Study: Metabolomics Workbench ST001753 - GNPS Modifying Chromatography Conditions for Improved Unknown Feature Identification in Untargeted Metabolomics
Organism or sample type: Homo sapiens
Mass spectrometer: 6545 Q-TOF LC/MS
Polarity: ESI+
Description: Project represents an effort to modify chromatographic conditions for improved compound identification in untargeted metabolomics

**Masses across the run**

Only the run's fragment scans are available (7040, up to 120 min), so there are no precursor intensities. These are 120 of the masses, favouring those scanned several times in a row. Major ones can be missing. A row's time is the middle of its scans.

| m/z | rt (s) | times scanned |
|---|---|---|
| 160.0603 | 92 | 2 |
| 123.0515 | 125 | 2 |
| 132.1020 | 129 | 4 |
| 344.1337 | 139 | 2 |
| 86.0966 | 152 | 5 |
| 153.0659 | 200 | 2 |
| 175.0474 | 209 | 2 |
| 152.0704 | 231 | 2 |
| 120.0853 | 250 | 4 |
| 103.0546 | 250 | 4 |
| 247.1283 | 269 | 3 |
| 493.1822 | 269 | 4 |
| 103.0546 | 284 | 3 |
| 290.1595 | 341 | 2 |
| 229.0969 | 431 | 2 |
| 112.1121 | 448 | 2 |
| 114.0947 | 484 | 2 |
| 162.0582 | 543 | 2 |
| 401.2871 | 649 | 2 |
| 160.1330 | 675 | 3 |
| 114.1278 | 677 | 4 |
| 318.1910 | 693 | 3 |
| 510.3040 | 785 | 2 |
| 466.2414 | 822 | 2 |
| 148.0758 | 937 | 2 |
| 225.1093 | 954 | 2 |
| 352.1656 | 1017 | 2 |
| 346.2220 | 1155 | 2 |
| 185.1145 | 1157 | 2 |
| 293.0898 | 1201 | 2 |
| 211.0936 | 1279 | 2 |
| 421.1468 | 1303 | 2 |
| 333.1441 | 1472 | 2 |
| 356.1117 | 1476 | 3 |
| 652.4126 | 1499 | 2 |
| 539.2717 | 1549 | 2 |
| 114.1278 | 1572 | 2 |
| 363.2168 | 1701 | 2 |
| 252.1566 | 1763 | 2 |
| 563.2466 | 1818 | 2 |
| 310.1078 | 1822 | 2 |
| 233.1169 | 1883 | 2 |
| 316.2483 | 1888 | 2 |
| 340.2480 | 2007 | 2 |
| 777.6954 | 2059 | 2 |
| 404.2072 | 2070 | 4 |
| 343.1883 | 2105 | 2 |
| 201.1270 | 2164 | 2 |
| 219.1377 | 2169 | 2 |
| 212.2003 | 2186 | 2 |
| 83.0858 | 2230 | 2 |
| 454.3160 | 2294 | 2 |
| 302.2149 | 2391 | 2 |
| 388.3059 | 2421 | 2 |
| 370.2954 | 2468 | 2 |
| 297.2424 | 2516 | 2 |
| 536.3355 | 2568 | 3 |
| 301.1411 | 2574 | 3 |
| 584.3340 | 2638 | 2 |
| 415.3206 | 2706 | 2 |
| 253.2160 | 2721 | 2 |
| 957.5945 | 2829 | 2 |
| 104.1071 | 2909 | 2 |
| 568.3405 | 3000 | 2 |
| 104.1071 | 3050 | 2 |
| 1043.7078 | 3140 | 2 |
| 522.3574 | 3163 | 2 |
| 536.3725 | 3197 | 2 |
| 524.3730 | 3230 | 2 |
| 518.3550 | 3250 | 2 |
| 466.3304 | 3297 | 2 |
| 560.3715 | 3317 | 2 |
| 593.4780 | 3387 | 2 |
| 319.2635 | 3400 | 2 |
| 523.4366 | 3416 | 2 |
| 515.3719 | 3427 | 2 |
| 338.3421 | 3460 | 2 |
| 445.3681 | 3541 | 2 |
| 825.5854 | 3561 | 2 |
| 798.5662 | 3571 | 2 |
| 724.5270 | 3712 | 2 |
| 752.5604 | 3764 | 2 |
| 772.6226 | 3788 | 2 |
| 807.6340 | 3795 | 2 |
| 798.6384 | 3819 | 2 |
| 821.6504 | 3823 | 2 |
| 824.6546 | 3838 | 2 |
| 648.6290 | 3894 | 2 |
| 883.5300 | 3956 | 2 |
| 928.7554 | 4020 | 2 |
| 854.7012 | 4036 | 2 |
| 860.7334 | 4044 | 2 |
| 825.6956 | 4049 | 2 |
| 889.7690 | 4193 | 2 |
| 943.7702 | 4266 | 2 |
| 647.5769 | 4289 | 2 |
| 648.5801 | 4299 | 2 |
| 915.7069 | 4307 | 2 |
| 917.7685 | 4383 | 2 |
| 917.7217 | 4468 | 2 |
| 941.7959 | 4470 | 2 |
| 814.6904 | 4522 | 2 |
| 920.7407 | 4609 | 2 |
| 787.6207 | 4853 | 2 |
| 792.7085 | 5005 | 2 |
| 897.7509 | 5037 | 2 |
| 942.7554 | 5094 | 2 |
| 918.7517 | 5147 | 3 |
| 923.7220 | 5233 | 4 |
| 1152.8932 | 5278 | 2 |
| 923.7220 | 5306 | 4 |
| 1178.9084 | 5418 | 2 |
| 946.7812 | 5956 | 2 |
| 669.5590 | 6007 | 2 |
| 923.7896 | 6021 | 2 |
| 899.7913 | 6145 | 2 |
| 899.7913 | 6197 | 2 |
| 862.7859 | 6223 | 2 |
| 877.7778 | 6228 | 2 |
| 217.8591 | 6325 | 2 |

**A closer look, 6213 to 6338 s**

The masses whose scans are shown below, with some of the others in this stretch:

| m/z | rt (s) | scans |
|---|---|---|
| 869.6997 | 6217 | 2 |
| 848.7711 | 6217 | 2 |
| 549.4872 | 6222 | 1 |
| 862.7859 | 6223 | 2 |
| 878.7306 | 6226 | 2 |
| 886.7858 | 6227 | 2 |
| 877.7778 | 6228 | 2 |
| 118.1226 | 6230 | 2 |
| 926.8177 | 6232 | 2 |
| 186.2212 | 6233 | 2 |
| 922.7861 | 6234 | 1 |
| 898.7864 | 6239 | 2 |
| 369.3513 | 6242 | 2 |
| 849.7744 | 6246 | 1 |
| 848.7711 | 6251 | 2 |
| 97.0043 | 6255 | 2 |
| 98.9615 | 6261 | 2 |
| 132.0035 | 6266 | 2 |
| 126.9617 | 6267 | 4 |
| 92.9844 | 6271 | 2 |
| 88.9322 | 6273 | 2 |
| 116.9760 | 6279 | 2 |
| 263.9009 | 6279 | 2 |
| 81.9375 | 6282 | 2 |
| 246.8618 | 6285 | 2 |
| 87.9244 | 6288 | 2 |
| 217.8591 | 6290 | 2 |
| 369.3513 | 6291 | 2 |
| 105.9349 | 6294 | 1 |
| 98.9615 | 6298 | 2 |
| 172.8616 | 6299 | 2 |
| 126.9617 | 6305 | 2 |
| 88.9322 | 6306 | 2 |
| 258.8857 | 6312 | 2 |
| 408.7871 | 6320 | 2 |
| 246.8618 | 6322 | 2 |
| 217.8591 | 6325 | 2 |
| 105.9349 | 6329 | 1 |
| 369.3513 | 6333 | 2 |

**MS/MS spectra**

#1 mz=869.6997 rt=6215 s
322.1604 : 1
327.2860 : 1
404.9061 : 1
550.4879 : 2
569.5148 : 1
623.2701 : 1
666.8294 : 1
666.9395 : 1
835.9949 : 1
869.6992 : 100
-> Ion formula C53H98KO6+; adduct and structure open. Another ion of the same compound would help confirm this.

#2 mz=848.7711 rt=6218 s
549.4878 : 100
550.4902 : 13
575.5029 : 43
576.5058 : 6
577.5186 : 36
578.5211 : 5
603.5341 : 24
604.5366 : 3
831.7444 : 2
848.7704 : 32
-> triacylglycerol; TG 50:2; C53H98O6; [M+NH4]+.
Peak assignments:
  m/z 549.4878 C35H65O4+
  m/z 575.5029 C37H67O4+
  m/z 577.5186 C37H69O4+
  m/z 603.5341 C39H71O4+
  m/z 848.7704 C53H102NO6+ (precursor)

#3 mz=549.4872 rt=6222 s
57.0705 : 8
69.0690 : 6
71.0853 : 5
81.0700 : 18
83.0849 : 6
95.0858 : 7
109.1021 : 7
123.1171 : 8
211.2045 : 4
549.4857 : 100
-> Ion formula C35H65O4+; adduct and structure open. Estimated probability 0.93. Likely class: Glycerolipids.
Peak assignments:
  m/z 57.0705 C4H9+
  m/z 69.0690 C5H9+
  m/z 71.0853 C5H11+
  m/z 81.0700 C6H9+
  m/z 83.0849 C6H11+
  m/z 95.0858 C7H11+
  m/z 123.1171 C9H15+
  m/z 211.2045 C14H27O+
  m/z 549.4857 C35H65O4+ (precursor)

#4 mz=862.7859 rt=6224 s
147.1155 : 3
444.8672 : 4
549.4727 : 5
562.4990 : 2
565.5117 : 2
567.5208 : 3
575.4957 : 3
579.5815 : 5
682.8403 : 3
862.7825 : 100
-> Ion formula probably C54H104NO6+.

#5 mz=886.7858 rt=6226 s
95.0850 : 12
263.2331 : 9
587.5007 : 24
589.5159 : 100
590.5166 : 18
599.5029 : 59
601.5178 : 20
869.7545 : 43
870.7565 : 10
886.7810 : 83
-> Level 3: TG 53:4 | C56H100O6 | [M+NH4]+.
Peak assignments:
  m/z 95.0850 C7H11+
  m/z 587.5007 C38H67O4+
  m/z 589.5159 C38H69O4+
  m/z 599.5029 C39H67O4+
  m/z 601.5178 C39H69O4+
  m/z 869.7545 C56H101O6+ (NH3 lost)
  m/z 886.7810 C56H104NO6+ (precursor)

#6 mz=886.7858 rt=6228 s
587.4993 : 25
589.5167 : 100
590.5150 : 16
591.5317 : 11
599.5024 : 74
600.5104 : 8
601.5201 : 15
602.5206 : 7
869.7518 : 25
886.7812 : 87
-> Level 3: TG 53:4 | C56H100O6 | [M+NH4]+. Sum composition; the individual chains are not resolved.
Peak assignments:
  m/z 587.4993 C38H67O4+
  m/z 589.5167 C38H69O4+
  m/z 590.5150 C37H68NO4+
  m/z 591.5317 C38H71O4+
  m/z 599.5024 C39H67O4+
  m/z 601.5201 C39H69O4+
  m/z 886.7812 C56H104NO6+ (precursor)

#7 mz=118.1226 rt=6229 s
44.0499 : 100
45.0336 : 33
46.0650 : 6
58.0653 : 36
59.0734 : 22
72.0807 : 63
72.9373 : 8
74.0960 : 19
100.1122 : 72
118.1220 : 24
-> Putatively N,N-Diethylethanolamine (C6H15NO, [M+H]+): CCN(CC)CCO. Belongs to Organonitrogen compounds.
Peak assignments:
  m/z 44.0499 C2H6N+ (C4H10O lost)
  m/z 45.0336 C2H5O+ (C4H11N lost)
  m/z 46.0650 C2H8N+ (C4H8O lost)
  m/z 58.0653 C3H8N+ (C3H8O lost)
  m/z 72.0807 C4H10N+ (C2H6O lost)
  m/z 74.0960 C4H12N+ (C2H4O lost)
  m/z 100.1122 C6H14N+ (H2O lost)
  m/z 118.1220 C6H16NO+ (precursor)

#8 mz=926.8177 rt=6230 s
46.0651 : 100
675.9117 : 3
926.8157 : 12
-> Ion formula probably C59H108NO6+. Estimated probability 0.81.

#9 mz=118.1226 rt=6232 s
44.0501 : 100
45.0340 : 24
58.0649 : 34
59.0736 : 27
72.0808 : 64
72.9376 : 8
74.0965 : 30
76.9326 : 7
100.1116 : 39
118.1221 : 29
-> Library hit: N,N-Diethylethanolamine; C6H15NO; [M+H]+; CCN(CC)CCO. Belongs to Organonitrogen compounds.
Peak assignments:
  m/z 44.0501 C2H6N+ (C4H10O lost)
  m/z 45.0340 C2H5O+ (C4H11N lost)
  m/z 58.0649 C3H8N+ (C3H8O lost)
  m/z 72.0808 C4H10N+ (C2H6O lost)
  m/z 74.0965 C4H12N+ (C2H4O lost)
  m/z 100.1116 C6H14N+ (H2O lost)
  m/z 118.1221 C6H16NO+ (precursor)

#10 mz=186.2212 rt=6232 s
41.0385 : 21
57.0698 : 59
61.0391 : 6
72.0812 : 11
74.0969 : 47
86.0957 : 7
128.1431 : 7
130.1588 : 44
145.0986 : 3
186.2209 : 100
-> [M+H]+ of Tributylamine (C12H27N); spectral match. CCCCN(CCCC)CCCC.
Peak assignments:
  m/z 57.0698 C4H9+ (*CCCC)
  m/z 72.0812 C4H10N+ (C8H18 lost)
  m/z 74.0969 C4H12N+ (C8H16 lost)
  m/z 86.0957 C5H12N+ (C7H16 lost)
  m/z 128.1431 C8H18N+ (*N(CCCC)CCCC)
  m/z 130.1588 C8H20N+ (*N(CCCC)CCCC)
  m/z 186.2209 C12H28N+ (precursor)

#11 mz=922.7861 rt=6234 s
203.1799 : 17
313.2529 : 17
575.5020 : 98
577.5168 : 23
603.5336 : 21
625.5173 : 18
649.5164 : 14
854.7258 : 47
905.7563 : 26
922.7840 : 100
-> Lipid: TG 56:7 (C59H100O6, [M+NH4]+).
Peak assignments:
  m/z 203.1799 C15H23+
  m/z 313.2529 C22H33O+
  m/z 575.5020 C37H67O4+
  m/z 577.5168 C37H69O4+
  m/z 603.5336 C39H71O4+
  m/z 625.5173 C41H69O4+
  m/z 649.5164 C43H69O4+
  m/z 905.7563 C59H101O6+ (NH3 lost)
  m/z 922.7840 C59H104NO6+ (precursor)

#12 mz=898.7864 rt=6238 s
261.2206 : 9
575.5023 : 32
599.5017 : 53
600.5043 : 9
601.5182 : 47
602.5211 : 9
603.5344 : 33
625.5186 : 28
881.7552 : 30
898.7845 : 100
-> [M+NH4]+ of TG 54:5, C57H100O6 (rule-based lipid annotation). Sum composition; the individual chains are not resolved.
Peak assignments:
  m/z 261.2206 C18H29O+
  m/z 575.5023 C37H67O4+
  m/z 599.5017 C39H67O4+
  m/z 601.5182 C39H69O4+
  m/z 603.5344 C39H71O4+
  m/z 625.5186 C41H69O4+
  m/z 881.7552 C57H101O6+ (NH3 lost)
  m/z 898.7845 C57H104NO6+ (precursor)

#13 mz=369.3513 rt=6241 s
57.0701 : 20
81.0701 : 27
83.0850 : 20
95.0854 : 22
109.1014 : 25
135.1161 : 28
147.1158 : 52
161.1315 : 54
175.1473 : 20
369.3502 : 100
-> Ion formula C27H45+; adduct and structure open. Estimated probability 1.00. Likely class: Steroids and steroid derivatives.
Peak assignments:
  m/z 57.0701 C4H9+
  m/z 81.0701 C6H9+
  m/z 83.0850 C6H11+
  m/z 95.0854 C7H11+
  m/z 109.1014 C8H13+
  m/z 135.1161 C10H15+
  m/z 147.1158 C11H15+
  m/z 161.1315 C12H17+
  m/z 175.1473 C13H19+ (C14H26 lost)
  m/z 369.3502 C27H45+ (precursor)

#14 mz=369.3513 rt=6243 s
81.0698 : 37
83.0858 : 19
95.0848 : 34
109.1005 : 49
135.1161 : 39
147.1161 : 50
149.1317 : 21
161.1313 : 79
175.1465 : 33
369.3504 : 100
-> Tentatively 5-beta-cholestan-3-beta,6-beta-diol, CC(C)CCCC(C)C1CCC2C3CC(O)C4CC(O)CCC4(C)C3CCC12C or a related isomer (C27H48O2, [M+H-2H2O]+). Estimated probability 0.67. Likely class: Steroids and steroid derivatives.
Peak assignments:
  m/z 81.0698 C6H9+
  m/z 83.0858 C6H11+
  m/z 95.0848 C7H11+
  m/z 109.1005 C8H13+
  m/z 135.1161 C10H15+
  m/z 147.1161 C11H15+
  m/z 149.1317 C11H17+
  m/z 161.1313 C12H17+
  m/z 369.3504 C27H45+ (precursor)

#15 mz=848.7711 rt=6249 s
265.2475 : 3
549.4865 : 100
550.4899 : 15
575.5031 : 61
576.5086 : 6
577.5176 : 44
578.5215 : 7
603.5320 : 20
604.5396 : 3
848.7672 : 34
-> Level 3: TG 50:2 | C53H98O6 | [M+NH4]+.
Peak assignments:
  m/z 549.4865 C35H65O4+
  m/z 575.5031 C37H67O4+
  m/z 577.5176 C37H69O4+
  m/z 603.5320 C39H71O4+
  m/z 848.7672 C53H102NO6+ (precursor)

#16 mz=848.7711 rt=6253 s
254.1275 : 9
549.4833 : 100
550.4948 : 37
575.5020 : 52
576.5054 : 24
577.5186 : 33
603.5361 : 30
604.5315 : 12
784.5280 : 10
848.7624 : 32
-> [M+NH4]+ of TG 50:2, C53H98O6 (rule-based lipid annotation). Only the total of carbons and double bonds is known.
Peak assignments:
  m/z 575.5020 C37H67O4+
  m/z 577.5186 C37H69O4+
  m/z 603.5361 C39H71O4+
  m/z 604.5315 C38H70NO4+
  m/z 848.7624 C53H102NO6+ (precursor)

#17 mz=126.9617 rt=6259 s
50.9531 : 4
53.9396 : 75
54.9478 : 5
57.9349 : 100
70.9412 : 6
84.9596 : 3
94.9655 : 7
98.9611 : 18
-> Likely inorganic or metal-containing ion. Estimated probability 0.80.

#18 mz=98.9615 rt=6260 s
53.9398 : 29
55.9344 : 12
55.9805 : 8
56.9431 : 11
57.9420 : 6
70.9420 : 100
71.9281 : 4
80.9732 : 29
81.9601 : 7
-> Likely inorganic or metal-containing ion. Estimated probability 0.80.

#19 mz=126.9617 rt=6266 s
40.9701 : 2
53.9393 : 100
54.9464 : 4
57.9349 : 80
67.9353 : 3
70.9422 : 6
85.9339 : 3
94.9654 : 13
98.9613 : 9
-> Likely inorganic or metal-containing ion. Estimated probability 0.80.

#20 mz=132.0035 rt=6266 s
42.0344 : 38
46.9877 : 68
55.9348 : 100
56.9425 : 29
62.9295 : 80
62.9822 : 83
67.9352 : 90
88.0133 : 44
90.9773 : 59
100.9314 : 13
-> Likely inorganic or metal-containing ion. Estimated probability 0.80.

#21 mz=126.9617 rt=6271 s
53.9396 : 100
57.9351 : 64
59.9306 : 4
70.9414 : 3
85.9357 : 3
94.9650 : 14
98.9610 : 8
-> Likely inorganic or metal-containing ion. Estimated probability 0.80.

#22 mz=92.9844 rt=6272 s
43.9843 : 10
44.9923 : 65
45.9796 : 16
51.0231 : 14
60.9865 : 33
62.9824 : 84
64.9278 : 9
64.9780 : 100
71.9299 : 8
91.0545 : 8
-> Likely inorganic or metal-containing ion. Estimated probability 0.80.

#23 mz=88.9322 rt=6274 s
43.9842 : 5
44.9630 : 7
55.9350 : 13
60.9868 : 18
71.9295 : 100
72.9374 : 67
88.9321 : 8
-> Likely inorganic or metal-containing ion. Estimated probability 0.80.

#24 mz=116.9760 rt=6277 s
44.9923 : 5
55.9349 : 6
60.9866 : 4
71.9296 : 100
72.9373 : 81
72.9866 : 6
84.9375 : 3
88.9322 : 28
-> Likely inorganic or metal-containing ion. Estimated probability 0.80.

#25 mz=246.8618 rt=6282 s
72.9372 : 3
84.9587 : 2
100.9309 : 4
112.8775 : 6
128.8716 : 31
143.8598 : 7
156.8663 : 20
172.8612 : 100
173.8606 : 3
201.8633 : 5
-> Likely inorganic or metal-containing ion. Estimated probability 0.80.

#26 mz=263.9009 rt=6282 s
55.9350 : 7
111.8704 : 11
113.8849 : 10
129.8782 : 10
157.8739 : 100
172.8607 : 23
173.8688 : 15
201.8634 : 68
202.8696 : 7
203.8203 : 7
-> Likely inorganic or metal-containing ion. Estimated probability 0.80.

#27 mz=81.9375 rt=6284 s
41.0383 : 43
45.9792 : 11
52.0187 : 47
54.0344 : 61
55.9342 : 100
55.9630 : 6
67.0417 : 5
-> Likely inorganic or metal-containing ion. A better scan would help confirm this. Estimated probability 0.78.

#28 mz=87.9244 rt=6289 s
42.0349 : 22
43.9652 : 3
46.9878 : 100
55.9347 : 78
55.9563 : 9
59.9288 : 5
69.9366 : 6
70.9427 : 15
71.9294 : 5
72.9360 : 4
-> Likely inorganic or metal-containing ion. Estimated probability 0.80.

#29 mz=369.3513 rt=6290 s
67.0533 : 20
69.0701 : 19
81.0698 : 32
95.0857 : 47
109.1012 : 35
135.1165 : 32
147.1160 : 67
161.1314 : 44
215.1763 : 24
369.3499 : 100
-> Ion formula C27H45+; adduct and structure open. Estimated probability 1.00. Likely class: Steroids and steroid derivatives.
Peak assignments:
  m/z 67.0533 C5H7+
  m/z 69.0701 C5H9+
  m/z 81.0698 C6H9+
  m/z 95.0857 C7H11+
  m/z 109.1012 C8H13+
  m/z 135.1165 C10H15+
  m/z 147.1160 C11H15+
  m/z 161.1314 C12H17+
  m/z 369.3499 C27H45+ (precursor)

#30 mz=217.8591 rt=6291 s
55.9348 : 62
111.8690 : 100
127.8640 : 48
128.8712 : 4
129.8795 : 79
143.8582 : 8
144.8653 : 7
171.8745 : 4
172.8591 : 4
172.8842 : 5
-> Likely inorganic or metal-containing ion. Estimated probability 0.80.

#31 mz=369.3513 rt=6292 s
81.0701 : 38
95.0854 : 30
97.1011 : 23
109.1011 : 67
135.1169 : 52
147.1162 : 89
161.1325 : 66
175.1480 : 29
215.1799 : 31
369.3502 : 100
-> Ion formula C27H45+; adduct and structure open. Estimated probability 1.00. Likely class: Steroids and steroid derivatives.
Peak assignments:
  m/z 81.0701 C6H9+
  m/z 95.0854 C7H11+
  m/z 97.1011 C7H13+
  m/z 109.1011 C8H13+
  m/z 135.1169 C10H15+
  m/z 147.1162 C11H15+
  m/z 161.1325 C12H17+
  m/z 175.1480 C13H19+ (C14H26 lost)
  m/z 215.1799 C16H23+ (C11H22 lost)
  m/z 369.3502 C27H45+ (precursor)

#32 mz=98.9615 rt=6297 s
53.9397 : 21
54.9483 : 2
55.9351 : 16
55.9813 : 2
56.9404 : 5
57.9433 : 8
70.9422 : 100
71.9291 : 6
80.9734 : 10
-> Likely inorganic or metal-containing ion. Estimated probability 0.80.

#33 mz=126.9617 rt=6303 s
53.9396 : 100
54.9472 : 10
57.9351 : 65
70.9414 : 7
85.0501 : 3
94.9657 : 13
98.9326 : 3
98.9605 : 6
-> Likely inorganic or metal-containing ion. Estimated probability 0.80.

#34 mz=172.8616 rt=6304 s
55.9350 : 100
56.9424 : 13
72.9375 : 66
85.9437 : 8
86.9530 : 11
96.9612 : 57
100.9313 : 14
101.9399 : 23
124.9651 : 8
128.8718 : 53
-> Likely inorganic or metal-containing ion. Estimated probability 0.80.

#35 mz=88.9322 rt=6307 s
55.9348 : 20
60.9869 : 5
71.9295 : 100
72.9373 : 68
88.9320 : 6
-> Likely inorganic or metal-containing ion. Estimated probability 0.80.

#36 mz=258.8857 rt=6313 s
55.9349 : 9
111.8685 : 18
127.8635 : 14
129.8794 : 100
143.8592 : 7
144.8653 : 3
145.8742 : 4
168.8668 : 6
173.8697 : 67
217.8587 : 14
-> Likely inorganic or metal-containing ion. Estimated probability 0.80.

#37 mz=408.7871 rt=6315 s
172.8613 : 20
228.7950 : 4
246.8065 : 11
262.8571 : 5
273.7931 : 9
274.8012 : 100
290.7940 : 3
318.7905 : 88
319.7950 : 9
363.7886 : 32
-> Likely inorganic or metal-containing ion. Estimated probability 0.80.

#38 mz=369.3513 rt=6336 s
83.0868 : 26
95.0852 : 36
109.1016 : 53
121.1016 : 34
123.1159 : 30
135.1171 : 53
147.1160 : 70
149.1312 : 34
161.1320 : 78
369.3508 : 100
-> Ion formula C27H45+; adduct and structure open. Estimated probability 1.00. Likely class: Steroids and steroid derivatives.
Peak assignments:
  m/z 95.0852 C7H11+
  m/z 109.1016 C8H13+
  m/z 121.1016 C9H13+
  m/z 123.1159 C9H15+
  m/z 135.1171 C10H15+
  m/z 147.1160 C11H15+
  m/z 149.1312 C11H17+
  m/z 161.1320 C12H17+
  m/z 369.3508 C27H45+ (precursor)

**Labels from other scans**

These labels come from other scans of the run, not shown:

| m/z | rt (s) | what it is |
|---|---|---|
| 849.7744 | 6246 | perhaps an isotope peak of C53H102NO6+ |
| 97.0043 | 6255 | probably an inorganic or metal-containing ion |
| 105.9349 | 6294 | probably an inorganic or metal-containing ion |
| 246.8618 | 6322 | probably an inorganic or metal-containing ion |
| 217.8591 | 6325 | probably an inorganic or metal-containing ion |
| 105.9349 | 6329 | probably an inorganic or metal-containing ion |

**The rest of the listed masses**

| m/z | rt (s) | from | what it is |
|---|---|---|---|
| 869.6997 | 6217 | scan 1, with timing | probably [M+K]+ of the molecule that gives 848.7711 (TG 50:2) |
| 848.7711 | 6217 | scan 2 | TG 50:2, C53H98O6 [M+NH4]+ |
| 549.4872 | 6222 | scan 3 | C35H65O4+ |
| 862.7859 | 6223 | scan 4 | tentatively C54H104NO6+ |
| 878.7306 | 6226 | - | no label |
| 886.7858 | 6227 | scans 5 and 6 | TG 53:4, C56H100O6 [M+NH4]+ |
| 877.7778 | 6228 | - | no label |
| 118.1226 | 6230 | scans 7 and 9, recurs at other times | putatively N,N-Diethylethanolamine, C6H15NO [M+H]+, usually a lab contaminant (perhaps background, or a peak's tail) |
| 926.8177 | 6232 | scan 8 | tentatively C59H108NO6+ |
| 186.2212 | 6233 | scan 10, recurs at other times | putatively Tributylamine, C12H27N [M+H]+, usually a lab contaminant (perhaps background, or a peak's tail) |
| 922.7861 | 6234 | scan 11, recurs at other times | TG 56:7, C59H100O6 [M+NH4]+ (perhaps background, or a peak's tail) |
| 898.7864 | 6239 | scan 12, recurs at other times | TG 54:5, C57H100O6 [M+NH4]+ (perhaps background, or a peak's tail) |
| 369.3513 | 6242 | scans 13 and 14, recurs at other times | tentatively 5-beta-cholestan-3-beta,6-beta-diol or an isomer, C27H48O2 [M+H-2H2O]+ (perhaps background, or a peak's tail) |
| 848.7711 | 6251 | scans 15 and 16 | TG 50:2, C53H98O6 [M+NH4]+ |
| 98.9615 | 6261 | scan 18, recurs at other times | probably an inorganic or metal-containing ion (perhaps background, or a peak's tail) |
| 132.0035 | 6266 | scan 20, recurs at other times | probably an inorganic or metal-containing ion (perhaps background, or a peak's tail) |
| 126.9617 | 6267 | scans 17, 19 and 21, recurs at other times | probably an inorganic or metal-containing ion (perhaps background, or a peak's tail) |
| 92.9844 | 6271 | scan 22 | probably an inorganic or metal-containing ion |
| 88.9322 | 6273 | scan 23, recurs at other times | probably an inorganic or metal-containing ion (perhaps background, or a peak's tail) |
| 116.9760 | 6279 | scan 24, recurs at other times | probably an inorganic or metal-containing ion (perhaps background, or a peak's tail) |
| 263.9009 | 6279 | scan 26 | probably an inorganic or metal-containing ion |
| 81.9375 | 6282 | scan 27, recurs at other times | probably an inorganic or metal-containing ion (perhaps background, or a peak's tail) |
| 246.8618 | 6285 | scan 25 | probably an inorganic or metal-containing ion |
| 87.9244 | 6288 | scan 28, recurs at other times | probably an inorganic or metal-containing ion (perhaps background, or a peak's tail) |
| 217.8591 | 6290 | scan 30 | probably an inorganic or metal-containing ion |
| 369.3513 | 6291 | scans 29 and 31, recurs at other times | C27H45+ (perhaps background, or a peak's tail) |
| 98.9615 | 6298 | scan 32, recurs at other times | probably an inorganic or metal-containing ion (perhaps background, or a peak's tail) |
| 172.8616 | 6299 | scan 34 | probably an inorganic or metal-containing ion |
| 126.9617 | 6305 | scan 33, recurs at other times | probably an inorganic or metal-containing ion (perhaps background, or a peak's tail) |
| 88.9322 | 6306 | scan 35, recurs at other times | probably an inorganic or metal-containing ion (perhaps background, or a peak's tail) |
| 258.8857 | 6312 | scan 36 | probably an inorganic or metal-containing ion |
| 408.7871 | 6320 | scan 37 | probably an inorganic or metal-containing ion |
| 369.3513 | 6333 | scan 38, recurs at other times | C27H45+ (perhaps background, or a peak's tail) |

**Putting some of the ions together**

- At 6217 s, 2 masses probably come from one molecule, TG 50:2 (C53H98O6): 848.7711 [M+NH4]+ and 869.6997 [M+K]+.